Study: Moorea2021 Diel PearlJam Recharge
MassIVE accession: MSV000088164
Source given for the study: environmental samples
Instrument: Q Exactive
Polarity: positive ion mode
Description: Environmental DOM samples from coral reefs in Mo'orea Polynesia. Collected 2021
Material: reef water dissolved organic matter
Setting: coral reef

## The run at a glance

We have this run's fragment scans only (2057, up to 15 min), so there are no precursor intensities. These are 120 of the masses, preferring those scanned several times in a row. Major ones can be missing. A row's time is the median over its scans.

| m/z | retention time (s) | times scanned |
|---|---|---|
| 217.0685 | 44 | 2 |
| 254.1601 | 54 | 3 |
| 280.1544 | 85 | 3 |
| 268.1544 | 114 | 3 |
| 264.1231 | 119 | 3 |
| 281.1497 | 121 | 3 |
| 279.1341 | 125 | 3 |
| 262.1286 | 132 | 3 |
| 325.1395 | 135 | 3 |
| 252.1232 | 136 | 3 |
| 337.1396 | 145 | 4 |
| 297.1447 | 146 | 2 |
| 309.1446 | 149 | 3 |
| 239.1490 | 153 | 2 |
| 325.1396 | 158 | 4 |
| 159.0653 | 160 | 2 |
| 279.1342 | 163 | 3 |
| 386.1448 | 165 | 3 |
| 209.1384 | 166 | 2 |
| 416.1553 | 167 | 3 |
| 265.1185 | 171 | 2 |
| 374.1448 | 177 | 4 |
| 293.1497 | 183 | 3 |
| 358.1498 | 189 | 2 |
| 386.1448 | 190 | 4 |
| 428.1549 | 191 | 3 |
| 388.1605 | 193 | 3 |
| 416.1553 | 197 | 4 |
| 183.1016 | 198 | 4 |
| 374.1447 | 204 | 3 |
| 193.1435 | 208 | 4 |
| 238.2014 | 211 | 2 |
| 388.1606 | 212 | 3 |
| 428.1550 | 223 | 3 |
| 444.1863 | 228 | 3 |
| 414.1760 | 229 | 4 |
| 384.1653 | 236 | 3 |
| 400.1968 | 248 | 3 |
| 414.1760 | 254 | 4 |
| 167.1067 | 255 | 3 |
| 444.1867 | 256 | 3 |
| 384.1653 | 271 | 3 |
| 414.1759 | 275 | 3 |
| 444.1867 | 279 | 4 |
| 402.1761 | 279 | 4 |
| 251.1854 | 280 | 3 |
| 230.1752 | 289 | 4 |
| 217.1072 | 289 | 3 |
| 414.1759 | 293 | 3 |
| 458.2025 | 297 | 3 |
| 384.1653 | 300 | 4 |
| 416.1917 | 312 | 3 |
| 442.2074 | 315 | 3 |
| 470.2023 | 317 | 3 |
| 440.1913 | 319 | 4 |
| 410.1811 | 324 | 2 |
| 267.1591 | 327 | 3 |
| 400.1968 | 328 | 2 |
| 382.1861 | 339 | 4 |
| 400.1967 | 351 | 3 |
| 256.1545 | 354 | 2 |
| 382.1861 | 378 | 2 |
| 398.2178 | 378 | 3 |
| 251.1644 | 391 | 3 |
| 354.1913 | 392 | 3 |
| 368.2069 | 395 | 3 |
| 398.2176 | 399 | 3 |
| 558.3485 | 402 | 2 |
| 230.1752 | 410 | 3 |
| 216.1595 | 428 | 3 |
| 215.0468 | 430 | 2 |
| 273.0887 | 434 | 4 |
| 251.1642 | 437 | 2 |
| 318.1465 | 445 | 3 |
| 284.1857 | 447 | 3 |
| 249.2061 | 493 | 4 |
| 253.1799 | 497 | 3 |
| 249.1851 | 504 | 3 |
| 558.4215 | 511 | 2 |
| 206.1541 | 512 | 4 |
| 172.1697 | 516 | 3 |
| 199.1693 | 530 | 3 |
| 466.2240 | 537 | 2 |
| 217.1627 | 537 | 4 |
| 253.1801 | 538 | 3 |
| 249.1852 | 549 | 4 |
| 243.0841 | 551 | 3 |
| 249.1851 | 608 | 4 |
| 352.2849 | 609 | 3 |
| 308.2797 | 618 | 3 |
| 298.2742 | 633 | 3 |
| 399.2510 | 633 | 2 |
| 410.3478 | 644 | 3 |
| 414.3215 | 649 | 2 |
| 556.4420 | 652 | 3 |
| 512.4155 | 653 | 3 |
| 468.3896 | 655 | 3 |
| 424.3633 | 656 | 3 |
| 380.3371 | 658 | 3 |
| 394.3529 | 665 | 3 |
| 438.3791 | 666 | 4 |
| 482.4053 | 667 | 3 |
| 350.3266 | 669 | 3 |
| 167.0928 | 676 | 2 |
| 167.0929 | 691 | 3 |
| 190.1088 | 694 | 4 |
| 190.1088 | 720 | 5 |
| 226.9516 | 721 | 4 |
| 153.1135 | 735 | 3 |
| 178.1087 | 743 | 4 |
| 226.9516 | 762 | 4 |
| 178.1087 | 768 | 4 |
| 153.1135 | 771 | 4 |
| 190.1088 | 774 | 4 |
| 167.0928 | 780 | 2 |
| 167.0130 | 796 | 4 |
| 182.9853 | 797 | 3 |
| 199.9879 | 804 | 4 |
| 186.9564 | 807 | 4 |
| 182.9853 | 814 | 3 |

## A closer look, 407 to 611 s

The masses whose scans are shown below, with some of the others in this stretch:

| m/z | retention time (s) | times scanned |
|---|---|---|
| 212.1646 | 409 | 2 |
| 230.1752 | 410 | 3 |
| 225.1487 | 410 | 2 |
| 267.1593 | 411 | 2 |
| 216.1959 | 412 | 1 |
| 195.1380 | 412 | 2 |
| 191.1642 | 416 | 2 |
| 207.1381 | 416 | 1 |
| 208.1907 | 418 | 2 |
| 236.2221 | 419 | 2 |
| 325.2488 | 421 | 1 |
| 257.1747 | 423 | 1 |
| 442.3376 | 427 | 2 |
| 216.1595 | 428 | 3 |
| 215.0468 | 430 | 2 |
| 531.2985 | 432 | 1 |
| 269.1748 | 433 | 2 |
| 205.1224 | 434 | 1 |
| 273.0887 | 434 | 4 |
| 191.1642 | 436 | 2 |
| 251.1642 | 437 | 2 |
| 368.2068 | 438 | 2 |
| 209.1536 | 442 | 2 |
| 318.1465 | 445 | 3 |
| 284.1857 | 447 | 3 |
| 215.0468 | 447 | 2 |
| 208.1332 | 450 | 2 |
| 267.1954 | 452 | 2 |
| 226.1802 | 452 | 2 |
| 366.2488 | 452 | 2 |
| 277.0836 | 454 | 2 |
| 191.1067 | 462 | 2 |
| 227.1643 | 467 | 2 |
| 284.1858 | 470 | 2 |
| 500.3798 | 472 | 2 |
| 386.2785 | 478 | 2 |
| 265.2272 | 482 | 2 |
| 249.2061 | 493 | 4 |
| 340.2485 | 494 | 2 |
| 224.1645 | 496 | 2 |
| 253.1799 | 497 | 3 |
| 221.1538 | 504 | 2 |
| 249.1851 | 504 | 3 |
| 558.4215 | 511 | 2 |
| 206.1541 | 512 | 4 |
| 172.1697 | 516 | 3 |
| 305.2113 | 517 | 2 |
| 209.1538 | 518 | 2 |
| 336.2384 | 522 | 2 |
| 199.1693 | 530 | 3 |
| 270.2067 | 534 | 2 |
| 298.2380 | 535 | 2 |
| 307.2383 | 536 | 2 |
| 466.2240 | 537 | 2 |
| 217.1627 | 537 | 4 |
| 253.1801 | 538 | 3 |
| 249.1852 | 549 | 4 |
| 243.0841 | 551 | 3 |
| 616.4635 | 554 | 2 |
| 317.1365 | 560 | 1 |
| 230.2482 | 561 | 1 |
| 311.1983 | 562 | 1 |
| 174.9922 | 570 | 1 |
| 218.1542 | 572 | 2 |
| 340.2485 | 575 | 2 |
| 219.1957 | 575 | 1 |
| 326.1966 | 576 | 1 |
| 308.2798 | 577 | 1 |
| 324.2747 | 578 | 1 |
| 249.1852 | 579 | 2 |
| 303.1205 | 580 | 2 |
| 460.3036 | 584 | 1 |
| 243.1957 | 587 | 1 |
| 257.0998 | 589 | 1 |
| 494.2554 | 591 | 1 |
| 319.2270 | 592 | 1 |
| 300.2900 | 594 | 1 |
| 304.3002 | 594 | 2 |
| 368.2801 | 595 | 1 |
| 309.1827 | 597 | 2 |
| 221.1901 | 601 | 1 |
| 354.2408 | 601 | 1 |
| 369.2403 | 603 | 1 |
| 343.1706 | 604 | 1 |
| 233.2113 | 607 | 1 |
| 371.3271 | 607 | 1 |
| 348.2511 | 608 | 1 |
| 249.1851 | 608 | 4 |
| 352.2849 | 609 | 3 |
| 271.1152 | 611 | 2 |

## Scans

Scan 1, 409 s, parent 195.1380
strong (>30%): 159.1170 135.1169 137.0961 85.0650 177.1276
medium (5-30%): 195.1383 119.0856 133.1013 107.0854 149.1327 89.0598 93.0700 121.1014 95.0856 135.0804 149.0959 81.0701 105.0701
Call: The ion is C12H19O2+.
Peak formulas, by exact mass:
- 195.1383 = C12H19O2+ precursor
- 177.1276 = C12H17O+
- 159.1170 = C12H15+
- 149.1327 = C11H17+
- 149.0959 = C10H13O+
- 137.0961 = C9H13O+
- 135.1169 = C10H15+
- 135.0804 = C9H11O+
- 133.1013 = C10H13+
- 121.1014 = C9H13+
- 119.0856 = C9H11+
- 107.0854 = C8H11+
- 105.0701 = C8H9+
- 95.0856 = C7H11+
- 93.0700 = C7H9+
- 85.0650 = C5H9O+
- 81.0701 = C6H9+

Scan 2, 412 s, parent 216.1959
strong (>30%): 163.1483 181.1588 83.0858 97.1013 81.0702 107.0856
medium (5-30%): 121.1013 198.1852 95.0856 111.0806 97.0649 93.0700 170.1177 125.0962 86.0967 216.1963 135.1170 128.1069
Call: The ion is C12H26NO2+.
Peak formulas, by exact mass:
- 216.1963 = C12H26NO2+ precursor
- 198.1852 = C12H24NO+
- 181.1588 = C12H21O+
- 163.1483 = C12H19+
- 135.1170 = C10H15+
- 128.1069 = C7H14NO+
- 121.1013 = C9H13+
- 111.0806 = C7H11O+
- 107.0856 = C8H11+
- 97.1013 = C7H13+
- 97.0649 = C6H9O+
- 95.0856 = C7H11+
- 93.0700 = C7H9+
- 86.0967 = C5H12N+
- 83.0858 = C6H11+
- 81.0702 = C6H9+

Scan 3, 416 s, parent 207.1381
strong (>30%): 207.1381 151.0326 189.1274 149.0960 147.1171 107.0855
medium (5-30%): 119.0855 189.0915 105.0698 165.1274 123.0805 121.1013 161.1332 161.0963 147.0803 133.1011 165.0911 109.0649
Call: The ion is C13H19O2+.
Peak formulas, by exact mass:
- 207.1381 = C13H19O2+ precursor
- 189.1274 = C13H17O+
- 165.1274 = C11H17O+
- 165.0911 = C10H13O2+
- 161.1332 = C12H17+
- 161.0963 = C11H13O+
- 149.0960 = C10H13O+
- 147.1171 = C11H15+
- 147.0803 = C10H11O+
- 133.1011 = C10H13+
- 123.0805 = C8H11O+
- 121.1013 = C9H13+
- 119.0855 = C9H11+
- 109.0649 = C7H9O+
- 107.0855 = C8H11+
- 105.0698 = C8H9+

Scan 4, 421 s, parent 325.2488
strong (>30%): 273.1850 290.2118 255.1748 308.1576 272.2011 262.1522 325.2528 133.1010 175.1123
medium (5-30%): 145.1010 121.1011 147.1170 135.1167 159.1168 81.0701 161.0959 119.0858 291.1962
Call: Tentative composition C18H33N2O3+. This ion alone may not settle the call.
Peak formulas, by exact mass:
- 290.2118 = C18H28NO2+
- 272.2011 = C18H26NO+
- 175.1123 = C12H15O+
- 161.0959 = C11H13O+
- 159.1168 = C12H15+
- 147.1170 = C11H15+
- 145.1010 = C11H13+
- 135.1167 = C10H15+
- 133.1010 = C10H13+
- 121.1011 = C9H13+
- 119.0858 = C9H11+
- 81.0701 = C6H9+

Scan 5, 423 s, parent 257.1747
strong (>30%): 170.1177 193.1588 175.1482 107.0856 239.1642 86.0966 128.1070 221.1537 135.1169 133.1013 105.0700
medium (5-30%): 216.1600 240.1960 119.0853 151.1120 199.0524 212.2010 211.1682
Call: Losses from the precursor: H2O to 239.1642, 2 H2O to 221.1537, CH2O2 to 211.1682, CH2O2 + H2O to 193.1588. Small ions: 151.1120 C10H15O+, 135.1169 C10H15+, 107.0856 C8H11+, 86.0966 C5H12N+. Commonly read as 86.0966 (leucine or isoleucine immonium), though other structures fit.

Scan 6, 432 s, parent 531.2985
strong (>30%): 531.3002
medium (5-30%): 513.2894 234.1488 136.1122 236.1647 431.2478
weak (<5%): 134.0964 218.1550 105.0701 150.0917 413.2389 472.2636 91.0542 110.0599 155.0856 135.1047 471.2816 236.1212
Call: Small ions: 155.0856 C12H11+, 150.0917 C9H12NO+, 136.1122 C9H14N+, 134.0964 C9H12N+, 110.0599 C6H8NO+, 105.0701 C8H9+, 91.0542 C7H7+.

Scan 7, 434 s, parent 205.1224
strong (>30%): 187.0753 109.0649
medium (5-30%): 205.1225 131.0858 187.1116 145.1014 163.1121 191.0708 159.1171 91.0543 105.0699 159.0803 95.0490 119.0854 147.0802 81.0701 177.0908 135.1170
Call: The ion is C13H17O2+.
Peak formulas, by exact mass:
- 205.1225 = C13H17O2+ precursor
- 187.1116 = C13H15O+
- 177.0908 = C11H13O2+
- 163.1121 = C11H15O+
- 159.1171 = C12H15+
- 159.0803 = C11H11O+
- 147.0802 = C10H11O+
- 145.1014 = C11H13+
- 135.1170 = C10H15+
- 131.0858 = C10H11+
- 119.0854 = C9H11+
- 109.0649 = C7H9O+
- 105.0699 = C8H9+
- 95.0490 = C6H7O+
- 91.0543 = C7H7+
- 81.0701 = C6H9+

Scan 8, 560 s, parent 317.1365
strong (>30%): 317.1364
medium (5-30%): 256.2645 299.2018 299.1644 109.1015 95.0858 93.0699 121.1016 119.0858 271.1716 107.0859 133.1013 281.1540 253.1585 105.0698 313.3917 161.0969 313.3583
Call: Likely formula C16H22O5 ([M+Na]+, ion C16H22NaO5+).
Peak formulas, by exact mass:
- 317.1364 = C16H22NaO5+ precursor
- 161.0969 = C11H13O+
- 133.1013 = C10H13+
- 121.1016 = C9H13+
- 119.0858 = C9H11+
- 109.1015 = C8H13+
- 107.0859 = C8H11+
- 105.0698 = C8H9+
- 95.0858 = C7H11+
- 93.0699 = C7H9+

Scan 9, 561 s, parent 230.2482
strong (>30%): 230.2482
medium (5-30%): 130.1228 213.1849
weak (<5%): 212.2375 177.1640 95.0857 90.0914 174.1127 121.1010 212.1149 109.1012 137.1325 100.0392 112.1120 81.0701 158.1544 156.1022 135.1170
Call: Likely formula C14H31NO ([M+H]+, ion C14H32NO+).
Peak formulas, by exact mass:
- 230.2482 = C14H32NO+ precursor
- 212.2375 = C14H30N+
- 158.1544 = C9H20NO+
- 130.1228 = C7H16NO+
- 112.1120 = C7H14N+
- 109.1012 = C8H13+
- 95.0857 = C7H11+
- 90.0914 = C4H12NO+
- 81.0701 = C6H9+

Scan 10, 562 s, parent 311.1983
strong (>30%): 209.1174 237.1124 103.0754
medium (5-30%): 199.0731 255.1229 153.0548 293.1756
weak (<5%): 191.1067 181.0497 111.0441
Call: Small ions: 153.0548 C8H9O3+, 103.0754 C5H11O2+.

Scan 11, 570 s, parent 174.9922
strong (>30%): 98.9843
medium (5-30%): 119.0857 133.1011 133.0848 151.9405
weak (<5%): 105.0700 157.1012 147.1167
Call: Unknown.

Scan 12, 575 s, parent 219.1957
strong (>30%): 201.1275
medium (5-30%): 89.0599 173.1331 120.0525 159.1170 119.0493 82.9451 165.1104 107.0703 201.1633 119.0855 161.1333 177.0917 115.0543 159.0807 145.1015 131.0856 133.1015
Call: Likely formula C12H26O3 ([M+H]+, ion C12H27O3+).

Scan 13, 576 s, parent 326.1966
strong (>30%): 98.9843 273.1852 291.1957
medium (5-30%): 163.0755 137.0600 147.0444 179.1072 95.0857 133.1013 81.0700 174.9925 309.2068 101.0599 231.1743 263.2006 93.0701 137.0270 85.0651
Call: Tentative composition C17H28NO5+. This ion alone may not settle the call.

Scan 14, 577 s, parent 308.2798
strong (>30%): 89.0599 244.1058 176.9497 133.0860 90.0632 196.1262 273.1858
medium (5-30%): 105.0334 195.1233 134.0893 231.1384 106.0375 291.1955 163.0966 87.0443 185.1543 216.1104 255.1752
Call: Tentative composition C16H38NO4+. The call may need more than this one scan. Much of the strong signal is not assigned to this ion.

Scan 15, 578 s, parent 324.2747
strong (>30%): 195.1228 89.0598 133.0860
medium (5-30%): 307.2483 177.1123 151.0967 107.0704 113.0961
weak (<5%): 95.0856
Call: Likely CCCCCCCCOCCOCCOCCOCCO (C16H34O5, [M+NH4]+). Class: Organooxygen compounds.
Structure candidates for C16H34O5 [M+NH4]+, most likely first:
- CCCCCCCCOCCOCCOCCOCCO (0.72)
- not listed (0.28)
Peak formulas, by exact mass:
- 307.2483 = C16H35O5+
- 195.1228 = C8H19O5+ (piece *OCCOCCOCCOCCO)
- 177.1123 = C8H17O4+ (piece *CCOCCOCCOCCO)
- 151.0967 = C6H15O4+ (piece *OCCOCCOCCO)
- 133.0860 = C6H13O3+ (piece *CCOCCOCCO)
- 113.0961 = C7H13O+
- 107.0704 = C4H11O3+ (piece *OCCOCCO)
- 95.0856 = C7H11+
- 89.0598 = C4H9O2+ (piece *CCOCCO)

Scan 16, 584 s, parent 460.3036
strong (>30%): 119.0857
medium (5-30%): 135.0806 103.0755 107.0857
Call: Small ions: 135.0806 C9H11O+, 119.0857 C9H11+, 107.0857 C8H11+, 103.0755 C5H11O2+. Candidate ion formulas, none certain: C25H43NNaO5+ 0.10.

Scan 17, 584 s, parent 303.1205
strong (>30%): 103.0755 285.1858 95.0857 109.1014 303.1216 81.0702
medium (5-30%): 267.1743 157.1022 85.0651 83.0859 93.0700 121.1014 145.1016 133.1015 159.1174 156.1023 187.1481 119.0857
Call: Tentative composition C15H20NaO5+.
Peak formulas, by exact mass:
- 303.1216 = C15H20NaO5+ precursor
- 159.1174 = C12H15+
- 157.1022 = C12H13+
- 145.1016 = C11H13+
- 133.1015 = C10H13+
- 121.1014 = C9H13+
- 119.0857 = C9H11+
- 109.1014 = C8H13+
- 103.0755 = C5H11O2+
- 95.0857 = C7H11+
- 93.0700 = C7H9+
- 85.0651 = C5H9O+
- 83.0859 = C6H11+
- 81.0702 = C6H9+

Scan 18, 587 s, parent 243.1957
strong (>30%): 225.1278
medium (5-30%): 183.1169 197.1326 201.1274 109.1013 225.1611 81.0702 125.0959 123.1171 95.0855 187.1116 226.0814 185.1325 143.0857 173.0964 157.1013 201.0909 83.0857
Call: Small ions: 125.0959 C8H13O+, 123.1171 C9H15+, 109.1013 C8H13+, 95.0855 C7H11+, 83.0857 C6H11+, 81.0702 C6H9+.

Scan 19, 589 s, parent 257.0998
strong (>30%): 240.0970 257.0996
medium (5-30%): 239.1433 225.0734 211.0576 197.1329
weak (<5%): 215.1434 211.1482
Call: Likely formula C16H16OS ([M+H]+, ion C16H17OS+).
Structure candidates for C16H16OS [M+H]+, most likely first:
- 3-ethyl-8-methyl-6H-benzo[c]thiochromene 5-oxide, CCc1ccc2c(c1)S(=O)Cc1cc(C)ccc1-2 (0.04)
- 2,9,9-trimethylthioxanthene 10-oxide, Cc1ccc2c(c1)C(C)(C)c1ccccc1S2=O (0.03)
- CCc1ccc2c(c1)S(=O)c1cc(CC)ccc1-2 (in silico) (0.03)
- not listed (0.90)
Peak formulas, by exact mass:
- 257.0996 = C16H17OS+ precursor
- 240.0970 = C16H16S+•
- 225.0734 = C15H13S+
- 211.0576 = C14H11S+
- 197.1329 = C15H17+

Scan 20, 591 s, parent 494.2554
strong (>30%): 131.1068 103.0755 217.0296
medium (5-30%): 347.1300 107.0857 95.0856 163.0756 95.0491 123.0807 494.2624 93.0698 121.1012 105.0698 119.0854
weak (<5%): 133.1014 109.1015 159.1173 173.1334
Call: Small ions: 131.1068 C7H15O2+, 123.0807 C8H11O+, 121.1012 C9H13+, 119.0854 C9H11+, 107.0857 C8H11+, 105.0698 C8H9+, 103.0755 C5H11O2+, 95.0856 C7H11+, 95.0491 C6H7O+, 93.0698 C7H9+.

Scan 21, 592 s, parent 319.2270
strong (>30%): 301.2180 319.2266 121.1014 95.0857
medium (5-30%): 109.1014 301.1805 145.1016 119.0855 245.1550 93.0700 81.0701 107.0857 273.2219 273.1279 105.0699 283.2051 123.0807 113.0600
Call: The ion is C20H31O3+.
Peak formulas, by exact mass:
- 319.2266 = C20H31O3+ precursor
- 283.2051 = C20H27O+
- 273.2219 = C19H29O+
- 145.1016 = C11H13+
- 123.0807 = C8H11O+
- 121.1014 = C9H13+
- 119.0855 = C9H11+
- 113.0600 = C6H9O2+
- 109.1014 = C8H13+
- 107.0857 = C8H11+
- 105.0699 = C8H9+
- 95.0857 = C7H11+
- 93.0700 = C7H9+
- 81.0701 = C6H9+

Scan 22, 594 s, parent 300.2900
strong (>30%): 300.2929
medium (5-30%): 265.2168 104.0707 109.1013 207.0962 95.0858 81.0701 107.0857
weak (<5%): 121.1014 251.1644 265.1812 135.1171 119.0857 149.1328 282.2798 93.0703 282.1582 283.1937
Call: Losses from the precursor: H2O to 282.2798. Small ions: 104.0707 C4H10NO2+, 95.0858 C7H11+, 93.0703 C7H9+, 81.0701 C6H9+.

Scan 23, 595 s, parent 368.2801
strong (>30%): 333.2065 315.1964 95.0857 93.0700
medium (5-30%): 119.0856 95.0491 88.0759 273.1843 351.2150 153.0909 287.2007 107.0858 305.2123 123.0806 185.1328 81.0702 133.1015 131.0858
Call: Tentative composition C21H38NO4+.
Peak formulas, by exact mass:
- 305.2123 = C19H29O3+
- 287.2007 = C19H27O2+
- 273.1843 = C18H25O2+
- 185.1328 = C14H17+
- 153.0909 = C9H13O2+
- 133.1015 = C10H13+
- 131.0858 = C10H11+
- 123.0806 = C8H11O+
- 119.0856 = C9H11+
- 107.0858 = C8H11+
- 95.0857 = C7H11+
- 95.0491 = C6H7O+
- 93.0700 = C7H9+
- 81.0702 = C6H9+

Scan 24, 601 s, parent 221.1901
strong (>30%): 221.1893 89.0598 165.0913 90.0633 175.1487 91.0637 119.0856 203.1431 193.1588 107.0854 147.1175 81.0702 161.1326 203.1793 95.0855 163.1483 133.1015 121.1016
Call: The ion is C15H25O+.
Peak formulas, by exact mass:
- 221.1893 = C15H25O+ precursor
- 203.1793 = C15H23+
- 193.1588 = C13H21O+
- 175.1487 = C13H19+
- 163.1483 = C12H19+
- 161.1326 = C12H17+
- 147.1175 = C11H15+
- 133.1015 = C10H13+
- 121.1016 = C9H13+
- 119.0856 = C9H11+
- 107.0854 = C8H11+
- 95.0855 = C7H11+
- 81.0702 = C6H9+

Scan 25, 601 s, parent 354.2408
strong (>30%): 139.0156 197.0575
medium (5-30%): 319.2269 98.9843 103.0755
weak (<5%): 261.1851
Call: Small ions: 103.0755 C5H11O2+. Candidate ion formulas, none certain: C16H37NO5P+ 0.35.

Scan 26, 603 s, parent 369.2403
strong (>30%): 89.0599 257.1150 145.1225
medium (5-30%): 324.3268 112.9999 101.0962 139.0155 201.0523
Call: Candidate ion formulas, none certain: C17H38O6P+ 0.70; C22H34NaO3+ 0.27. The first would be C17H37O6P as [M+H]+. Assuming C17H38O6P+: assigned product ions: 257.1150 C9H22O6P+, 201.0523 C5H14O6P+, 145.1225 C8H17O2+, 139.0155 C3H8O4P+, 112.9999 CH6O4P+, 101.0962 C6H13O+, 89.0599 C4H9O2+.

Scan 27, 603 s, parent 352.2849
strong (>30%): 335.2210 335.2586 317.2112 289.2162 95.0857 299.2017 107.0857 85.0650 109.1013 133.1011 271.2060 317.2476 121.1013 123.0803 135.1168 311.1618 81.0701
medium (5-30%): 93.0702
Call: Likely formula C21H34O3 ([M+NH4]+, ion C21H38NO3+).
Peak formulas, by exact mass:
- 335.2586 = C21H35O3+
- 317.2476 = C21H33O2+
- 289.2162 = C19H29O2+
- 271.2060 = C19H27O+
- 135.1168 = C10H15+
- 133.1011 = C10H13+
- 123.0803 = C8H11O+
- 121.1013 = C9H13+
- 109.1013 = C8H13+
- 107.0857 = C8H11+
- 95.0857 = C7H11+
- 93.0702 = C7H9+
- 85.0650 = C5H9O+
- 81.0701 = C6H9+

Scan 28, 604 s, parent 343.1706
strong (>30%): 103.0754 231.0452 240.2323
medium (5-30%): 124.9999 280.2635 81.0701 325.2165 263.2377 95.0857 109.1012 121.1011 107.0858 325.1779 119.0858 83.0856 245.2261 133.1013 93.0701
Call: Small ions: 133.1013 C10H13+, 121.1011 C9H13+, 119.0858 C9H11+, 109.1012 C8H13+, 107.0858 C8H11+, 103.0754 C5H11O2+, 95.0857 C7H11+, 93.0701 C7H9+, 83.0856 C6H11+, 81.0701 C6H9+.

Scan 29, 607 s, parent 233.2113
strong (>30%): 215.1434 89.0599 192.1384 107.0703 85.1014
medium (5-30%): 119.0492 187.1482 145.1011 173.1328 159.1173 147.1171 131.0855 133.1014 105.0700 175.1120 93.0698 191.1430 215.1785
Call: Likely formula C13H28O3 ([M+H]+, ion C13H29O3+).

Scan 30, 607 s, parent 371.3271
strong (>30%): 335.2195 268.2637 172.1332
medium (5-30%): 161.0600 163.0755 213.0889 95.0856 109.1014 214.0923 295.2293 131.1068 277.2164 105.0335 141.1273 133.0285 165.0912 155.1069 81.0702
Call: Tentative composition C21H43N2O3+. This scan alone may not settle the call.
Peak formulas, by exact mass:
- 268.2637 = C17H34NO+
- 172.1332 = C9H18NO2+
- 165.0912 = C10H13O2+
- 163.0755 = C10H11O2+
- 155.1069 = C9H15O2+
- 141.1273 = C9H17O+
- 131.1068 = C7H15O2+
- 109.1014 = C8H13+
- 105.0335 = C7H5O+
- 95.0856 = C7H11+
- 81.0702 = C6H9+

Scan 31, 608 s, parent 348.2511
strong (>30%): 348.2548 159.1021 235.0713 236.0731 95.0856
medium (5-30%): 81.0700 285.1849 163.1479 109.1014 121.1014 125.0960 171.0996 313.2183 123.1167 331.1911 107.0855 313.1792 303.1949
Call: Tentative composition C21H34NO3+.
Peak formulas, by exact mass:
- 348.2548 = C21H34NO3+ precursor
- 303.1949 = C19H27O3+
- 285.1849 = C19H25O2+
- 163.1479 = C12H19+
- 159.1021 = C8H15O3+
- 125.0960 = C8H13O+
- 123.1167 = C9H15+
- 121.1014 = C9H13+
- 109.1014 = C8H13+
- 107.0855 = C8H11+
- 95.0856 = C7H11+
- 81.0700 = C6H9+

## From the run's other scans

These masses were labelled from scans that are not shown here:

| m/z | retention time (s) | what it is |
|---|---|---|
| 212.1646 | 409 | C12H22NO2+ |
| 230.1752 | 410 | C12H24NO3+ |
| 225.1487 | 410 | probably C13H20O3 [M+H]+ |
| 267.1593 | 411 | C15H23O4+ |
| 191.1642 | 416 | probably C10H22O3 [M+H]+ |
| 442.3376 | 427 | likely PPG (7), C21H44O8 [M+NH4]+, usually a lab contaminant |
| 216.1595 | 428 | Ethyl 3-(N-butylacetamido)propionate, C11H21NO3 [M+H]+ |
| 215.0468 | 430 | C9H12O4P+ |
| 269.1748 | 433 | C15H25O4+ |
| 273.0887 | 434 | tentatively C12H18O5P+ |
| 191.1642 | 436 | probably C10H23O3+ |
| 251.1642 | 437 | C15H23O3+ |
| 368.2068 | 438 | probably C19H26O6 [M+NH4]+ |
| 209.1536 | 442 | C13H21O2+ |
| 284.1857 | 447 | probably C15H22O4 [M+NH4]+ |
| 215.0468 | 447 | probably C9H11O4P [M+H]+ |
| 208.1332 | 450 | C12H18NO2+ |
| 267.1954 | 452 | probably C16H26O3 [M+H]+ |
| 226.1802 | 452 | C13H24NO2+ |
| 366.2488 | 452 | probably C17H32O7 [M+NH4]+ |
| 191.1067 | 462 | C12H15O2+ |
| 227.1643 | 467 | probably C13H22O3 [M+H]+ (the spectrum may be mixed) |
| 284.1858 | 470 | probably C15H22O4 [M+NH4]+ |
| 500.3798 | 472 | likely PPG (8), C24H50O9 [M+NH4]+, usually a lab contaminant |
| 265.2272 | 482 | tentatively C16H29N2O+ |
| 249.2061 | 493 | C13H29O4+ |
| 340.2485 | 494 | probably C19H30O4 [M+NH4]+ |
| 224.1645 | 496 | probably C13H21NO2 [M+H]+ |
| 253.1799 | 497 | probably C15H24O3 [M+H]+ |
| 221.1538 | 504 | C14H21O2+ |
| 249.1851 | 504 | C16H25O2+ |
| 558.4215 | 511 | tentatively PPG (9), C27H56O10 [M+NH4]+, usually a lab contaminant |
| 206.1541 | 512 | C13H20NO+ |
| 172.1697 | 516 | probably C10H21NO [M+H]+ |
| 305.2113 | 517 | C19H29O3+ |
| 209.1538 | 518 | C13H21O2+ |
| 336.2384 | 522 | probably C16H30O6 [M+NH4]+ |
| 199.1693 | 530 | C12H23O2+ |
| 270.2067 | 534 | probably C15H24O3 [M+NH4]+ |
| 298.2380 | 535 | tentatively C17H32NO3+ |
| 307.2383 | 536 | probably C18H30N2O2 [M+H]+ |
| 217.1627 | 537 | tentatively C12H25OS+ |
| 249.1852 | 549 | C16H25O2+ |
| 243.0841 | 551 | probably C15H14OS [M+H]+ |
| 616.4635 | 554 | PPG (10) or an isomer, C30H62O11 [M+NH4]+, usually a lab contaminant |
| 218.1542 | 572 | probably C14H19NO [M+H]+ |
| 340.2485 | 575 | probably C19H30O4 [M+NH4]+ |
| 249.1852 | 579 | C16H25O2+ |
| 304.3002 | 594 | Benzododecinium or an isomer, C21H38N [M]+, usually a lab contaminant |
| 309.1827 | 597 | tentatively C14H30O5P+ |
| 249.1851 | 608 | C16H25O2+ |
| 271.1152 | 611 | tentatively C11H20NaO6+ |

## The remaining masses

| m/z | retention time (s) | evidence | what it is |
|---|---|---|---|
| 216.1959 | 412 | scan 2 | C12H26NO2+ |
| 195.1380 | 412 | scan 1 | C12H19O2+ |
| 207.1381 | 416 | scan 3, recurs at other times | C13H19O2+ (perhaps background, or a peak's tail) |
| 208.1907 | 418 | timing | probably [M+NH4]+ of the molecule that gives 191.1642 (C10H22O3) |
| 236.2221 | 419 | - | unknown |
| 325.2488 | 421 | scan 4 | tentatively C18H33N2O3+ |
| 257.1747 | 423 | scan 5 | unknown |
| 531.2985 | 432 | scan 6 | unknown |
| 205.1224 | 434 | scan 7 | C13H17O2+ |
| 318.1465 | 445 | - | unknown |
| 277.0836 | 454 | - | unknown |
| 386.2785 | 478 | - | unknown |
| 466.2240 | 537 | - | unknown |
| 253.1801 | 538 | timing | probably [M+H]+ of the molecule that gives 270.2067 (C15H24O3) |
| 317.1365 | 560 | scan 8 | probably C16H22O5 [M+Na]+ |
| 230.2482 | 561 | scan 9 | probably C14H31NO [M+H]+ |
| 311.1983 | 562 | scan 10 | unknown |
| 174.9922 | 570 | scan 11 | unknown |
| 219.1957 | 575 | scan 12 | probably C12H26O3 [M+H]+ |
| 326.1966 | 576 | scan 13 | tentatively C17H28NO5+ |
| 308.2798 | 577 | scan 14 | tentatively C16H38NO4+ (the spectrum may be mixed) |
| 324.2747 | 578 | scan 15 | likely CCCCCCCCOCCOCCOCCOCCO, C16H34O5 [M+NH4]+, usually a lab contaminant |
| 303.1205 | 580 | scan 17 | tentatively C15H20NaO5+ |
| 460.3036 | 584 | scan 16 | unknown |
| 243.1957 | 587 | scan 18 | unknown |
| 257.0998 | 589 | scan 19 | probably C16H16OS [M+H]+ |
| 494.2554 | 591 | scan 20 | unknown |
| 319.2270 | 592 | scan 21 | C20H31O3+ |
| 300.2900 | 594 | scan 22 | unknown |
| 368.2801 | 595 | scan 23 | tentatively C21H38NO4+ |
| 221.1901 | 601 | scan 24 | C15H25O+ |
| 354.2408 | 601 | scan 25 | unknown |
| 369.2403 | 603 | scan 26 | unknown |
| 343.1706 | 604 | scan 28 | unknown |
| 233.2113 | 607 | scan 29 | probably C13H28O3 [M+H]+ |
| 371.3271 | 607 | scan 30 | tentatively C21H43N2O3+ |
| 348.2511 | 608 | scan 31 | tentatively C21H34NO3+ |
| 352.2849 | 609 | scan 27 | probably C21H34O3 [M+NH4]+ |

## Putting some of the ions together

- At 416 s, 2 masses probably come from one molecule, C10H22O3: 191.1642 [M+H]+ and 208.1907 [M+NH4]+.
- At 534 s, 2 masses probably come from one molecule, C15H24O3: 270.2067 [M+NH4]+ and 253.1801 [M+H]+.